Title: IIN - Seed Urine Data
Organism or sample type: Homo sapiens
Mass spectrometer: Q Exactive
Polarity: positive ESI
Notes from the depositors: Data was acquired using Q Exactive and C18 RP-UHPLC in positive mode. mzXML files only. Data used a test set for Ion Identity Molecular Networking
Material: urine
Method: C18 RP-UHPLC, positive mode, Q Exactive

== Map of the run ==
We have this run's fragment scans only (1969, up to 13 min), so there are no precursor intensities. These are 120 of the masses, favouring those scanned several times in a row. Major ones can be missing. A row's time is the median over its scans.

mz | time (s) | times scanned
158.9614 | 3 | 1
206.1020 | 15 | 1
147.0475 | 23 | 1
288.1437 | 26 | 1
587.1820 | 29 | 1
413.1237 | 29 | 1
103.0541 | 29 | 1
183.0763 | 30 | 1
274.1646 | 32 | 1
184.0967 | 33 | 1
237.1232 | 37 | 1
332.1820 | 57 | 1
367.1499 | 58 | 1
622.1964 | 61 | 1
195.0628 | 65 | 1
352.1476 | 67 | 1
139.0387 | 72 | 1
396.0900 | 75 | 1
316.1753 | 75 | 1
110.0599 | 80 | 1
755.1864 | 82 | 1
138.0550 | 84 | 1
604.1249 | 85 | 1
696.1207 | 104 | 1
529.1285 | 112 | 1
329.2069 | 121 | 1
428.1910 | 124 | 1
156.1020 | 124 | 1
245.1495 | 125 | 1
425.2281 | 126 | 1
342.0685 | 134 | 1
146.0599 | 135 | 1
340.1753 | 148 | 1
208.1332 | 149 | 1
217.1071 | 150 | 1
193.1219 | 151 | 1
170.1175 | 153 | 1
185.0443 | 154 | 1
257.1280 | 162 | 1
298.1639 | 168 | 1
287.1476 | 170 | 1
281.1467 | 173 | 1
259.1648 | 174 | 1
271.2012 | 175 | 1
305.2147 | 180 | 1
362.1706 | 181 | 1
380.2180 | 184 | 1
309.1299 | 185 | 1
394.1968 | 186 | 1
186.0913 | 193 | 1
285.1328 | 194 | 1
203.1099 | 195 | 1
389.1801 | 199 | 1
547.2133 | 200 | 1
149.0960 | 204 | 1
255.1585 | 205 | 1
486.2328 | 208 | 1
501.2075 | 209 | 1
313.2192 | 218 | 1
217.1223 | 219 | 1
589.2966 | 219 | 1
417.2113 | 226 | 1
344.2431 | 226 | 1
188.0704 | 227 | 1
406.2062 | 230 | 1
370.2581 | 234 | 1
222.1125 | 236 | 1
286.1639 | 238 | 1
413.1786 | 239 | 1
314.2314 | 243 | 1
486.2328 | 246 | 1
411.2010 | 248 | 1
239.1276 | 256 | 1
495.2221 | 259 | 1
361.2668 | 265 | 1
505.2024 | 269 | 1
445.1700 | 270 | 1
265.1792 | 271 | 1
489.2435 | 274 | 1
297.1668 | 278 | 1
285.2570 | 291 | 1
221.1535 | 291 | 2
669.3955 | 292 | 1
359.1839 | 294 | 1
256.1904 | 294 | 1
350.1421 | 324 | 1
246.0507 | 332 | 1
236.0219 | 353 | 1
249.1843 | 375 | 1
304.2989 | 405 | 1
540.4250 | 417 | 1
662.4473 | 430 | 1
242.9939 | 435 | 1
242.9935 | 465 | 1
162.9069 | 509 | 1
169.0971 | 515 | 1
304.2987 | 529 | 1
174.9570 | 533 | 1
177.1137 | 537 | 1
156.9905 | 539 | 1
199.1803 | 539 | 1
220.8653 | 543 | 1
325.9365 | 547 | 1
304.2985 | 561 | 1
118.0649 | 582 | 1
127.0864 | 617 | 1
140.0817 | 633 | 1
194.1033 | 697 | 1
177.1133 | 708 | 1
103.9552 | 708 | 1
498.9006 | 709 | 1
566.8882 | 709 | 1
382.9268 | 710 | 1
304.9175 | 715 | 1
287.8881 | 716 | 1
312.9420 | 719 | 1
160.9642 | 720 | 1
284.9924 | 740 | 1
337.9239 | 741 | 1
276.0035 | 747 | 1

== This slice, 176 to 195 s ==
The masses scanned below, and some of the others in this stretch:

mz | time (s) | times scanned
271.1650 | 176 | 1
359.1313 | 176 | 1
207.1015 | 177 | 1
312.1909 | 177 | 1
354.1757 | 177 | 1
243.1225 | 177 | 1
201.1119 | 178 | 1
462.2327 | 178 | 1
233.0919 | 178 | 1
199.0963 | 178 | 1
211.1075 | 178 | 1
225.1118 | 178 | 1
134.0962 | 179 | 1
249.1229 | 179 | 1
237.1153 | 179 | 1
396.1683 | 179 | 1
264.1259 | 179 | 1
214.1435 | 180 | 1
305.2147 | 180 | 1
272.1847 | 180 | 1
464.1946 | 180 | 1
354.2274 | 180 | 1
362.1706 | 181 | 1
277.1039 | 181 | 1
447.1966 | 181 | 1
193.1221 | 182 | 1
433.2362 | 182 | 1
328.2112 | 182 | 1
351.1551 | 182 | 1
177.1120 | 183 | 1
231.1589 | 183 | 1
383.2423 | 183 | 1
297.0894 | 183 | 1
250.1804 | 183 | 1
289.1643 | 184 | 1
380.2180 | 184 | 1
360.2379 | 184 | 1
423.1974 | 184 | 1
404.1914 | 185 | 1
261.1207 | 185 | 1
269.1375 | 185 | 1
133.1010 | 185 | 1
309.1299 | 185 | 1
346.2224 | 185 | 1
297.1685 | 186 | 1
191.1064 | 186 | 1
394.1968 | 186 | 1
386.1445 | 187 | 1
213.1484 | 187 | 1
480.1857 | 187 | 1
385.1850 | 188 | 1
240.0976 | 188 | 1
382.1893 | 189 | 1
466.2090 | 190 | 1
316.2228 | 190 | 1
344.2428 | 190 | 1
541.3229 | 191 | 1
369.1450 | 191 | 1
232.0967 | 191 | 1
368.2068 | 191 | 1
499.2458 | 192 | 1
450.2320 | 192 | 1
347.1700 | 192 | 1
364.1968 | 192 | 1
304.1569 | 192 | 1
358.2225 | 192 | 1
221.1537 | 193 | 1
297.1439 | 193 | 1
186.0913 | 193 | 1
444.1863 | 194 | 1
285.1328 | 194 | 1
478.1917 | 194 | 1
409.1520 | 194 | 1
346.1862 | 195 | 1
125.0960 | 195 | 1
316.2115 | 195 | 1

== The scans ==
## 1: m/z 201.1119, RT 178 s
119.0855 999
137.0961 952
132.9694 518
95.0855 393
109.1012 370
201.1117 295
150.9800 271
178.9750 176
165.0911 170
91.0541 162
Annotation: Ion C10H17O4+, likely [M+H]+ of C10H16O4; structure open. Confidence 0.93.
Assigned peaks:
- 201.1117 = C10H17O4+ (precursor)
- 165.0911 = C10H13O2+ (loss of 2 H2O)
- 137.0961 = C9H13O+ (loss of CH2O2 + H2O)
- 119.0855 = C9H11+
- 109.1012 = C8H13+ (loss of C2H4O4)
- 95.0855 = C7H11+
- 91.0541 = C7H7+

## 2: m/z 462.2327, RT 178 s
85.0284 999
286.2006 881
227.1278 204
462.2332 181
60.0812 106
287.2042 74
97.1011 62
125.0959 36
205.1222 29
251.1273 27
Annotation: Composition C21H36NO10+; not identified further. Confidence 0.99. Class: Fatty Acyls.
Assigned peaks:
- 462.2332 = C21H36NO10+ (precursor)
- 286.2006 = C15H28NO4+
- 227.1278 = C12H19O4+
- 97.1011 = C7H13+
- 85.0284 = C4H5O2+
- 60.0812 = C3H10N+

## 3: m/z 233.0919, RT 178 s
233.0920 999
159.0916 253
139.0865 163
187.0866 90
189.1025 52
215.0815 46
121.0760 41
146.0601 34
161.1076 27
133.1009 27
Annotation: Ion C12H13N2O3+, likely [M+H]+ of C12H12N2O3; structure open. Confidence 0.99. Class: Furans.
Assigned peaks:
- 233.0920 = C12H13N2O3+ (precursor)
- 215.0815 = C12H11N2O2+ (loss of H2O)
- 189.1025 = C11H13N2O+ (loss of CO2)
- 187.0866 = C11H11N2O+ (loss of CH2O2)
- 161.1076 = C10H13N2+ (loss of C2O3)
- 159.0916 = C10H11N2+ (loss of C2H2O3)
- 146.0601 = C9H8NO+ (loss of C3H5NO2)
- 133.1009 = C10H13+ (loss of C2N2O3)
- 121.0760 = C7H9N2+

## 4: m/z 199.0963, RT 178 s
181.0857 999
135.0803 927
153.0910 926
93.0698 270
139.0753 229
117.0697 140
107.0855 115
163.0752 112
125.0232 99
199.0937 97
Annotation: Ion C10H15O4+, likely [M+H]+ of C10H14O4; structure open. Confidence 0.98.
Assigned peaks:
- 181.0857 = C10H13O3+ (loss of H2O)
- 163.0752 = C10H11O2+ (loss of 2 H2O)
- 153.0910 = C9H13O2+ (loss of CH2O2)
- 139.0753 = C8H11O2+ (loss of C2H4O2)
- 135.0803 = C9H11O+ (loss of CH2O2 + H2O)
- 125.0232 = C6H5O3+ (loss of C4H10O)
- 117.0697 = C9H9+
- 107.0855 = C8H11+ (loss of C2H4O4)
- 93.0698 = C7H9+

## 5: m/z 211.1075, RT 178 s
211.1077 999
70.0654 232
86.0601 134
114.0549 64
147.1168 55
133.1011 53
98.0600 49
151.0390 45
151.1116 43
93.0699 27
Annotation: Ion C10H15N2O3+, likely [M+H]+ of C10H14N2O3; structure open. Confidence 0.97. Class: Carboxylic acids and derivatives.
Assigned peaks:
- 211.1077 = C10H15N2O3+ (precursor)
- 151.0390 = C8H7O3+ (loss of C2H8N2)
- 114.0549 = C5H8NO2+ (loss of C5H7NO)
- 98.0600 = C5H8NO+
- 93.0699 = C7H9+
- 86.0601 = C4H8NO+
- 70.0654 = C4H8N+
Possible structures for C10H14N2O3 [M+H]+ (probability):
- Cyclic-Pro-hyp, O=C1C2CC(O)CN2C(=O)C2CCCN12: 43%
- something else: 57%

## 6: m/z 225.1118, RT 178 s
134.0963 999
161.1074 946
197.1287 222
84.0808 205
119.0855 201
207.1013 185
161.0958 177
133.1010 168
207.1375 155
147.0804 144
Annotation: Precursor loses H2O to 207.1013, CH2O2 + H2O to 161.0958. Low-mass fragments fit 161.1074 C10H13N2+, 134.0963 C9H12N+, 133.1010 C10H13+, 119.0855 C9H11+, 84.0808 C5H10N+. Often a marker: 84.0808 (lysine or pipecolate immonium); isomers are possible.

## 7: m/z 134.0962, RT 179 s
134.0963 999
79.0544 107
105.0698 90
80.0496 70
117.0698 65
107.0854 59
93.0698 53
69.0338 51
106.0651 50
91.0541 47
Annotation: Composition C9H12N+; not identified further. Confidence 0.99.
Assigned peaks:
- 134.0963 = C9H12N+ (precursor)
- 117.0698 = C9H9+ (loss of NH3)
- 107.0854 = C8H11+ (loss of HCN)
- 106.0651 = C7H8N+ (loss of C2H4)
- 105.0698 = C8H9+ (loss of CH3N)
- 93.0698 = C7H9+ (loss of C2H3N)
- 91.0541 = C7H7+ (loss of C2H5N)
- 80.0496 = C5H6N+ (loss of C4H6)
- 79.0544 = C6H7+ (loss of C3H5N)

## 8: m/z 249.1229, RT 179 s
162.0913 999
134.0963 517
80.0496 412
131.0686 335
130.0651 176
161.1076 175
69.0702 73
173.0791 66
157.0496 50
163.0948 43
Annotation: Composition C13H17N2O3+; not identified further. Confidence 0.98.
Assigned peaks:
- 162.0913 = C10H12NO+ (loss of C3H5NO2)
- 161.1076 = C10H13N2+ (loss of C3H4O3)
- 134.0963 = C9H12N+
- 130.0651 = C9H8N+
- 80.0496 = C5H6N+
- 69.0702 = C5H9+

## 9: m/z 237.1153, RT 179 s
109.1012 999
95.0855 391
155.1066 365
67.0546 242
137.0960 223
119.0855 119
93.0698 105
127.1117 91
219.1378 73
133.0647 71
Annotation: Ion C10H21O4S+, likely [M+H]+ of C10H20O4S; structure open. Confidence 0.92.
Assigned peaks:
- 155.1066 = C9H15O2+
- 137.0960 = C9H13O+
- 133.0647 = C9H9O+
- 127.1117 = C8H15O+
- 119.0855 = C9H11+
- 109.1012 = C8H13+
- 95.0855 = C7H11+
- 93.0698 = C7H9+
- 67.0546 = C5H7+
Possible structures for C10H20O4S [M+H]+ (probability):
- C[S+]([O-])CCCCCCC(O)CC(=O)O (in silico): 7%
- C[S+]([O-])CCCCCC(O)CCC(=O)O (in silico): 4%
- something else: 89%

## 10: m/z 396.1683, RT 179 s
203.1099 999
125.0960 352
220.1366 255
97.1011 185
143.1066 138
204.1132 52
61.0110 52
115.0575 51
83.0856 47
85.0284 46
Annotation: Ion formula probably C16H30NO8S+. Confidence 0.78.
Assigned peaks:
- 220.1366 = C10H22NO2S+
- 203.1099 = C10H19O2S+
- 143.1066 = C8H15O2+
- 125.0960 = C8H13O+
- 115.0575 = C6H11S+
- 97.1011 = C7H13+
- 85.0284 = C4H5O2+
- 83.0856 = C6H11+
- 61.0110 = C2H5S+

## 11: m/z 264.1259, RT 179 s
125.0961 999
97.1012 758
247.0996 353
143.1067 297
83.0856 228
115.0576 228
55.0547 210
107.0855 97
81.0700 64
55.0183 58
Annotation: Composition C11H22NO4S+; not identified further. Confidence 1.00. Class: Carboxylic acids and derivatives.
Assigned peaks:
- 247.0996 = C11H19O4S+ (loss of NH3)
- 143.1067 = C8H15O2+
- 125.0961 = C8H13O+
- 115.0576 = C6H11S+
- 107.0855 = C8H11+
- 97.1012 = C7H13+
- 83.0856 = C6H11+
- 81.0700 = C6H9+
- 55.0547 = C4H7+
- 55.0183 = C3H3O+

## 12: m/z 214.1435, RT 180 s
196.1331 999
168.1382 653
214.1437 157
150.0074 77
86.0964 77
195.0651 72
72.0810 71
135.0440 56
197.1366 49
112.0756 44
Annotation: Ion C11H20NO3+, likely [M+H]+ of C11H19NO3; structure open. Confidence 0.91.
Assigned peaks:
- 214.1437 = C11H20NO3+ (precursor)
- 196.1331 = C11H18NO2+ (loss of H2O)
- 168.1382 = C10H18NO+ (loss of CH2O2)
- 112.0756 = C6H10NO+
- 86.0964 = C5H12N+
- 72.0810 = C4H10N+
Possible structures for C11H19NO3 [M+H]+ (probability):
- CNC(=O)C1CCC(C)(C(=O)O)C1(C)C: 9%
- CNC(=O)C1(C)CCC(C(=O)O)C1(C)C: 4%
- something else: 87%

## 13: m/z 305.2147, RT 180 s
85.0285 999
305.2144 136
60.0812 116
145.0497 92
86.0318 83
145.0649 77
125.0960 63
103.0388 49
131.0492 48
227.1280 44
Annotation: A weak lead: CAR 8:0;O, C15H29NO5, [M+H]+. The selected precursor is its M+1 isotope peak. Confidence 0.61.

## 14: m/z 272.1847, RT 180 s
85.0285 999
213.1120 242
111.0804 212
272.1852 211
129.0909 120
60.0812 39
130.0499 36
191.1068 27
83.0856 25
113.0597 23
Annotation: Lipid: CAR 7:1 (C14H25NO4, [M+H]+).
Assigned peaks:
- 272.1852 = C14H26NO4+ (precursor)
- 213.1120 = C11H17O4+ (loss of C3H9N)
- 129.0909 = C7H13O2+
- 111.0804 = C7H11O+
- 85.0285 = C4H5O2+

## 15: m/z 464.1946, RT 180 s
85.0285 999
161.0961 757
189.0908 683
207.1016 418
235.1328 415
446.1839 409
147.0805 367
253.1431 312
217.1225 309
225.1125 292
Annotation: Precursor loses H2O to 446.1839. Ranked ion formulas (unconfirmed): C20H34NO9S+, score 0.51. If C20H34NO9S+: fragment formulas: 446.1839 C20H32NO8S+, 253.1431 C14H21O4+, 235.1328 C14H19O3+, 225.1125 C12H17O4+, 217.1225 C14H17O2+, 207.1016 C12H15O3+, 189.0908 C12H13O2+, 161.0961 C11H13O+, 147.0805 C10H11O+, 85.0285 C4H5O2+.

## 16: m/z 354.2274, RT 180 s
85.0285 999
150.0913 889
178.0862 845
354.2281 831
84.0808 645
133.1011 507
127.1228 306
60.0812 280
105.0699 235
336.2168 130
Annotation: Lipid: CAR 12:3;O (C19H31NO5, [M+H]+).
Assigned peaks:
- 354.2281 = C19H32NO5+ (precursor)
- 336.2168 = C19H30NO4+ (loss of H2O)
- 178.0862 = C10H12NO2+
- 150.0913 = C9H12NO+
- 133.1011 = C10H13+
- 105.0699 = C8H9+
- 85.0285 = C4H5O2+
- 84.0808 = C5H10N+
- 60.0812 = C3H10N+

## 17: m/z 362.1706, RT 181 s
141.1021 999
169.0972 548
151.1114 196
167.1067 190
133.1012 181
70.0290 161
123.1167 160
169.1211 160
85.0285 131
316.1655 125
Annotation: Formula only (level 4): C18H23N3O5, [M+H]+.
Assigned peaks:
- 316.1655 = C17H22N3O3+ (loss of CH2O2)
- 169.0972 = C8H13N2O2+
- 167.1067 = C10H15O2+
- 151.1114 = C10H15O+
- 141.1021 = C7H13N2O+
- 133.1012 = C10H13+
- 123.1167 = C9H15+
- 85.0285 = C4H5O2+
- 70.0290 = C3H4NO+

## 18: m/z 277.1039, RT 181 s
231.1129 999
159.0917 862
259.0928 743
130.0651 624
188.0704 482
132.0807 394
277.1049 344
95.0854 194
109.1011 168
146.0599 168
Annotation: Composition C13H18NaO5+; not identified further. This scan alone may not settle the call. Much of the strong signal is not assigned to this ion.

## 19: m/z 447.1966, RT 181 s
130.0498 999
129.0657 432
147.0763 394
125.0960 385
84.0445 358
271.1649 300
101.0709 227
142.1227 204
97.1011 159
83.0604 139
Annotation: Ion C19H31N2O10+, likely [M+H]+ of C19H30N2O10; structure open. Confidence 0.82. Class: Carboxylic acids and derivatives.
Assigned peaks:
- 271.1649 = C13H23N2O4+
- 147.0763 = C5H11N2O3+
- 142.1227 = C8H16NO+
- 130.0498 = C5H8NO3+
- 129.0657 = C5H9N2O2+
- 125.0960 = C8H13O+
- 101.0709 = C4H9N2O+
- 97.1011 = C7H13+
- 84.0445 = C4H6NO+
- 83.0604 = C4H7N2+

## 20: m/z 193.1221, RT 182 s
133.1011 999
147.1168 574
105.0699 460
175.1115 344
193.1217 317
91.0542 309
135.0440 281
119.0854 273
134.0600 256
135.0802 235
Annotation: Composition C12H17O2+; not identified further. Confidence 1.00.
Assigned peaks:
- 193.1217 = C12H17O2+ (precursor)
- 175.1115 = C12H15O+ (loss of H2O)
- 147.1168 = C11H15+ (loss of CH2O2)
- 135.0802 = C9H11O+ (loss of C3H6O)
- 135.0440 = C8H7O2+ (loss of C4H10)
- 133.1011 = C10H13+ (loss of C2H4O2)
- 119.0854 = C9H11+ (loss of C3H6O2)
- 105.0699 = C8H9+ (loss of C4H8O2)
- 91.0542 = C7H7+

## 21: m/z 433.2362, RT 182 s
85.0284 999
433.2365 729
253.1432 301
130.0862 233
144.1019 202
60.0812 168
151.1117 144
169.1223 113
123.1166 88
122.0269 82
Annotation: Ion C20H37N2O6S+, likely [M+H]+ of C20H36N2O6S; structure open. Confidence 0.92.
Assigned peaks:
- 433.2365 = C20H37N2O6S+ (precursor)
- 253.1432 = C14H21O4+
- 169.1223 = C10H17O2+
- 151.1117 = C10H15O+
- 144.1019 = C7H14NO2+
- 130.0862 = C6H12NO2+
- 123.1166 = C9H15+
- 122.0269 = C3H8NO2S+
- 85.0284 = C4H5O2+
- 60.0812 = C3H10N+
Possible structures for C20H36N2O6S [M+H]+ (probability):
- CCCCCC=CC(CC(=O)OC(CC(=O)[O-])C[N+](C)(C)C)SCC(N)C(=O)O (in silico): 14%
- CCCCCC=CC(CC(=O)OC(CCC(=O)[O-])[N+](C)(C)C)SCC(N)C(=O)O (in silico): 3%
- something else: 83%

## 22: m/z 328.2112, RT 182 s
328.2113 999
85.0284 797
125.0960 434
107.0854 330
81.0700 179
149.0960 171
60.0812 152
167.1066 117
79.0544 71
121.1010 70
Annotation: Lipid: CAR 10:2;O (C17H29NO5, [M+H]+). Only the carbons, unsaturation and extra oxygens of the chain are known.
Assigned peaks:
- 328.2113 = C17H30NO5+ (precursor)
- 167.1066 = C10H15O2+
- 149.0960 = C10H13O+
- 125.0960 = C8H13O+
- 121.1010 = C9H13+
- 107.0854 = C8H11+
- 85.0284 = C4H5O2+
- 81.0700 = C6H9+
- 79.0544 = C6H7+
- 60.0812 = C3H10N+

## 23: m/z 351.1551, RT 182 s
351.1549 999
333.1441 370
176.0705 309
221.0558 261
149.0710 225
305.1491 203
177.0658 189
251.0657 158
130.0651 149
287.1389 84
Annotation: Composition C17H23N2O6+; not identified further. Confidence 0.98.
Assigned peaks:
- 351.1549 = C17H23N2O6+ (precursor)
- 333.1441 = C17H21N2O5+ (loss of H2O)
- 305.1491 = C16H21N2O4+ (loss of CH2O2)
- 287.1389 = C16H19N2O3+ (loss of CH2O2 + H2O)
- 251.0657 = C11H11N2O5+
- 221.0558 = C10H9N2O4+
- 177.0658 = C9H9N2O2+
- 176.0705 = C10H10NO2+
- 149.0710 = C8H9N2O+
- 130.0651 = C9H8N+

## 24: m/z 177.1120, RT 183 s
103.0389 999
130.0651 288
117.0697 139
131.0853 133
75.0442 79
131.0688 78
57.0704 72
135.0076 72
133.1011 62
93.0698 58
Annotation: Ion C8H17O4+, likely [M+H]+ of C8H16O4; structure open. Confidence 0.95.
Assigned peaks:
- 103.0389 = C4H7O3+ (loss of C4H10O)
- 93.0698 = C7H9+
- 75.0442 = C3H7O2+
- 57.0704 = C4H9+

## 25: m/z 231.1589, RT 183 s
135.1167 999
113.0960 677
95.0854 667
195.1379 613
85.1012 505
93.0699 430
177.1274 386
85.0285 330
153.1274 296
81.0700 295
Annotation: Ion C12H23O4+, likely [M+H]+ of C12H22O4; structure open. Confidence 0.98.
Assigned peaks:
- 195.1379 = C12H19O2+ (loss of 2 H2O)
- 177.1274 = C12H17O+ (loss of 3 H2O)
- 153.1274 = C10H17O+ (loss of C2H6O3)
- 135.1167 = C10H15+
- 113.0960 = C7H13O+
- 95.0854 = C7H11+
- 93.0699 = C7H9+
- 85.1012 = C6H13+
- 85.0285 = C4H5O2+
- 81.0700 = C6H9+

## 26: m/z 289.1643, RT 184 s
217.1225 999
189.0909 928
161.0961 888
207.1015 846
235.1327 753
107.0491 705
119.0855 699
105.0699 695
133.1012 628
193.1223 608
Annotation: Ion C14H25O6+, likely [M+H]+ of C14H24O6; structure open. Confidence 0.92.
Assigned peaks:
- 235.1327 = C14H19O3+ (loss of 3 H2O)
- 217.1225 = C14H17O2+
- 207.1015 = C12H15O3+
- 193.1223 = C12H17O2+
- 189.0909 = C12H13O2+
- 161.0961 = C11H13O+
- 133.1012 = C10H13+
- 119.0855 = C9H11+
- 107.0491 = C7H7O+
- 105.0699 = C8H9+

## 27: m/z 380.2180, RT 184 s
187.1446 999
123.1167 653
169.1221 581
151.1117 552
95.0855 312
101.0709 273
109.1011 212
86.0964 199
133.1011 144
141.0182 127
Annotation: Ranked ion formulas (unconfirmed): C19H30N3O5+, score 0.54. The first would be C19H29N3O5 as [M+H]+. If C19H30N3O5+: assigned product ions: 187.1446 C9H19N2O2+, 169.1221 C10H17O2+, 151.1117 C10H15O+, 141.0182 C6H5O4+, 133.1011 C10H13+, 123.1167 C9H15+, 109.1011 C8H13+, 101.0709 C4H9N2O+, 95.0855 C7H11+, 86.0964 C5H12N+.

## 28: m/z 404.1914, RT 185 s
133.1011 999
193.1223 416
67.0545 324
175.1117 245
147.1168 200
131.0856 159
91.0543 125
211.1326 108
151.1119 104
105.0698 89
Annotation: Ion C18H30NO9+, likely [M+NH4]+ of C18H26O9; structure open. Confidence 0.98.
Assigned peaks:
- 211.1326 = C12H19O3+
- 193.1223 = C12H17O2+
- 175.1117 = C12H15O+
- 151.1119 = C10H15O+
- 147.1168 = C11H15+
- 133.1011 = C10H13+
- 131.0856 = C10H11+
- 105.0698 = C8H9+
- 91.0543 = C7H7+
- 67.0545 = C5H7+

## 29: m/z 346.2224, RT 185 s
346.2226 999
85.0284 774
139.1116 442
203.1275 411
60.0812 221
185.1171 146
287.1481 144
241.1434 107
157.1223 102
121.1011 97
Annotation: Fragments are those of a acylcarnitine. Mass fits CAR 10:1;O2, C17H31NO6, as [M+H]+.
Assigned peaks:
- 346.2226 = C17H32NO6+ (precursor)
- 287.1481 = C14H23O6+ (loss of C3H9N)
- 241.1434 = C13H21O4+
- 203.1275 = C10H19O4+
- 185.1171 = C10H17O3+
- 157.1223 = C9H17O2+
- 139.1116 = C9H15O+
- 121.1011 = C9H13+
- 85.0284 = C4H5O2+
- 60.0812 = C3H10N+

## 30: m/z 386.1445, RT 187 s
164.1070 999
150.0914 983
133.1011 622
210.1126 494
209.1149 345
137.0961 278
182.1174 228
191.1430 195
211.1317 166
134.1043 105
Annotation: Precursor loses C6H8O6 to 210.1126. Low-mass fragments fit 164.1070 C10H14NO+, 150.0914 C9H12NO+, 137.0961 C9H13O+, 133.1011 C10H13+.

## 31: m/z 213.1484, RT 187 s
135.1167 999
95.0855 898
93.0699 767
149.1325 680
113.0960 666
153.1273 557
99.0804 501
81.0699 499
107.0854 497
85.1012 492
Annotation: Appears at about the same time as scan 25, and the two masses fit one molecule, C12H22O4, as [M+H]+ there and [M+H-H2O]+ here. From this scan alone: Precursor loses C2H4O2 to 153.1273, CH2O2 + H2O to 149.1325. Low-mass fragments fit 153.1273 C10H17O+, 149.1325 C11H17+, 135.1167 C10H15+, 113.0960 C7H13O+, 107.0854 C8H11+, 99.0804 C6H11O+, 95.0855 C7H11+, 93.0699 C7H9+, 85.1012 C6H13+, 81.0699 C6H9+.

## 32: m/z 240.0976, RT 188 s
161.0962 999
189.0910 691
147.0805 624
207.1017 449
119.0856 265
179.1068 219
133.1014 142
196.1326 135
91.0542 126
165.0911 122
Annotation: Ion formula probably C10H14N3O4+. This spectrum alone may not be enough to confirm it.

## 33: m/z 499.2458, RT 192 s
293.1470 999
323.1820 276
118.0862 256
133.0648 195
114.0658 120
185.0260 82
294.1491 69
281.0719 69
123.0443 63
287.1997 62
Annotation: Low-mass fragments fit 123.0443 C7H7O2+, 118.0862 C5H12NO2+, 114.0658 C4H8N3O+.

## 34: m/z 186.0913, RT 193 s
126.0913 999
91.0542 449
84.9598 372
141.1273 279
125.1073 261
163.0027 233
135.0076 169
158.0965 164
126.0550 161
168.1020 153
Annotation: Ion C12H12NO+, likely [M+H]+ of C12H11NO; structure open. Much of the strong signal is not assigned to this ion.

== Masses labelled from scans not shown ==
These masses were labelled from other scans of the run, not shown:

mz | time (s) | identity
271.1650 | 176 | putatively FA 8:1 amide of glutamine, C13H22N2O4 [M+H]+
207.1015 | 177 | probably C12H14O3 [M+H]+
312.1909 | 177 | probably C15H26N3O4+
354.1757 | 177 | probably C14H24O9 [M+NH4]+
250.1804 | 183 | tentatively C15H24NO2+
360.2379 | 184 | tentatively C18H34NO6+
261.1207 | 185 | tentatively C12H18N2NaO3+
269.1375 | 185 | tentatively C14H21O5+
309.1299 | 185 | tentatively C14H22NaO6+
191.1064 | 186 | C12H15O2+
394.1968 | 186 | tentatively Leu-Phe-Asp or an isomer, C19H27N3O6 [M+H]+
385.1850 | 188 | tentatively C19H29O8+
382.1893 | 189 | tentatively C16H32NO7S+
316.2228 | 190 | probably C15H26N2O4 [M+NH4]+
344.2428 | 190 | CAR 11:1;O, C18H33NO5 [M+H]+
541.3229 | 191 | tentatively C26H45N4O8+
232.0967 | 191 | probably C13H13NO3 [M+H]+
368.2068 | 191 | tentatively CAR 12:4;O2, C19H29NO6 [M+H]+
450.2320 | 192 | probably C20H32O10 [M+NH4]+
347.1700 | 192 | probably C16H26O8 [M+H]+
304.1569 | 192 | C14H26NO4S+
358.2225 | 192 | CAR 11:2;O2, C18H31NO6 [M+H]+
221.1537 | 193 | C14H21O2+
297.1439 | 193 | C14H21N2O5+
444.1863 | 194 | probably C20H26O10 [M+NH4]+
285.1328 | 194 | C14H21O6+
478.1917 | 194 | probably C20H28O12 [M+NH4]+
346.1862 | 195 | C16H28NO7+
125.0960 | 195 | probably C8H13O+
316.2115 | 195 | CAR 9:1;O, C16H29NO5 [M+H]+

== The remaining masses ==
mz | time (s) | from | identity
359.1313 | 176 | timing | probably [M+Na]+ of the molecule that gives 354.1757 (C14H24O9)
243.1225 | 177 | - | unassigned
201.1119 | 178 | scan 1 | probably C10H16O4 [M+H]+
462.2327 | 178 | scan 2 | C21H36NO10+
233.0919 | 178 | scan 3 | probably C12H12N2O3 [M+H]+
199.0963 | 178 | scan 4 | probably C10H14O4 [M+H]+
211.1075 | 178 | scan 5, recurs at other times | probably C10H14N2O3 [M+H]+ (perhaps background, or a peak's tail)
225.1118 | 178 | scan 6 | unassigned
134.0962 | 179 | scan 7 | C9H12N+
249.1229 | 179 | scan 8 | C13H17N2O3+
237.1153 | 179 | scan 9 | probably C10H20O4S [M+H]+
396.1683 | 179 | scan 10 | tentatively C16H30NO8S+
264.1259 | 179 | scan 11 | C11H22NO4S+
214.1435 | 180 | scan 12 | probably C11H19NO3 [M+H]+
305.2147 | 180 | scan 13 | perhaps an isotope peak of C15H30NO5+
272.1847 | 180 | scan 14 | CAR 7:1, C14H25NO4 [M+H]+
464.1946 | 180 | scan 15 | unassigned
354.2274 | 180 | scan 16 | CAR 12:3;O, C19H31NO5 [M+H]+
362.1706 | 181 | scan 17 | probably C18H23N3O5 [M+H]+
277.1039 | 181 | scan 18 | probably C13H18NaO5+ (the spectrum may be mixed)
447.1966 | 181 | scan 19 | probably C19H30N2O10 [M+H]+
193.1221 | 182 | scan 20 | C12H17O2+
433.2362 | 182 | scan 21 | probably C20H36N2O6S [M+H]+
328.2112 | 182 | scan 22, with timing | CAR 10:2;O, C17H29NO5 [M+H]+, though it may just be [M+H-H2O]+ of the molecule that gives 346.2224 (CAR 10:1;O2)
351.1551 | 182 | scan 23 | C17H23N2O6+
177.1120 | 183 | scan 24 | probably C8H16O4 [M+H]+
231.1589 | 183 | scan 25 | probably C12H22O4 [M+H]+
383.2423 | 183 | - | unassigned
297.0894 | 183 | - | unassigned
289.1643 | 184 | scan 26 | probably C14H24O6 [M+H]+
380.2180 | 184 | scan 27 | unassigned
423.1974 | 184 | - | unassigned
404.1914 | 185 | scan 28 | probably C18H26O9 [M+NH4]+
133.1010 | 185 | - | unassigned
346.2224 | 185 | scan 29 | CAR 10:1;O2, C17H31NO6 [M+H]+
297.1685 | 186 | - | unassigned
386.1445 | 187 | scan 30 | unassigned
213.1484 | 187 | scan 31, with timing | probably [M+H-H2O]+ of the molecule that gives 231.1589 (C12H22O4)
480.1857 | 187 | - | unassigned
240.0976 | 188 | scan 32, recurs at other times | tentatively C10H14N3O4+ (perhaps background, or a peak's tail)
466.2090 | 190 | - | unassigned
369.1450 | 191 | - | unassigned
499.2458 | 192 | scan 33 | unassigned
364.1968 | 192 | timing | probably [M+NH4]+ of the molecule that gives 347.1700 (C16H26O8)
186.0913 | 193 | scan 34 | probably C12H11NO [M+H]+ (the spectrum may be mixed)
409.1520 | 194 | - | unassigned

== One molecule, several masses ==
- At 177 s, 2 masses probably come from one molecule, C14H24O9: 354.1757 [M+NH4]+ and 359.1313 [M+Na]+.
- At 183 s, 2 masses probably come from one molecule, C12H22O4: 231.1589 [M+H]+ and 213.1484 [M+H-H2O]+.
- At 192 s, 2 masses probably come from one molecule, C16H26O8: 347.1700 [M+H]+ and 364.1968 [M+NH4]+.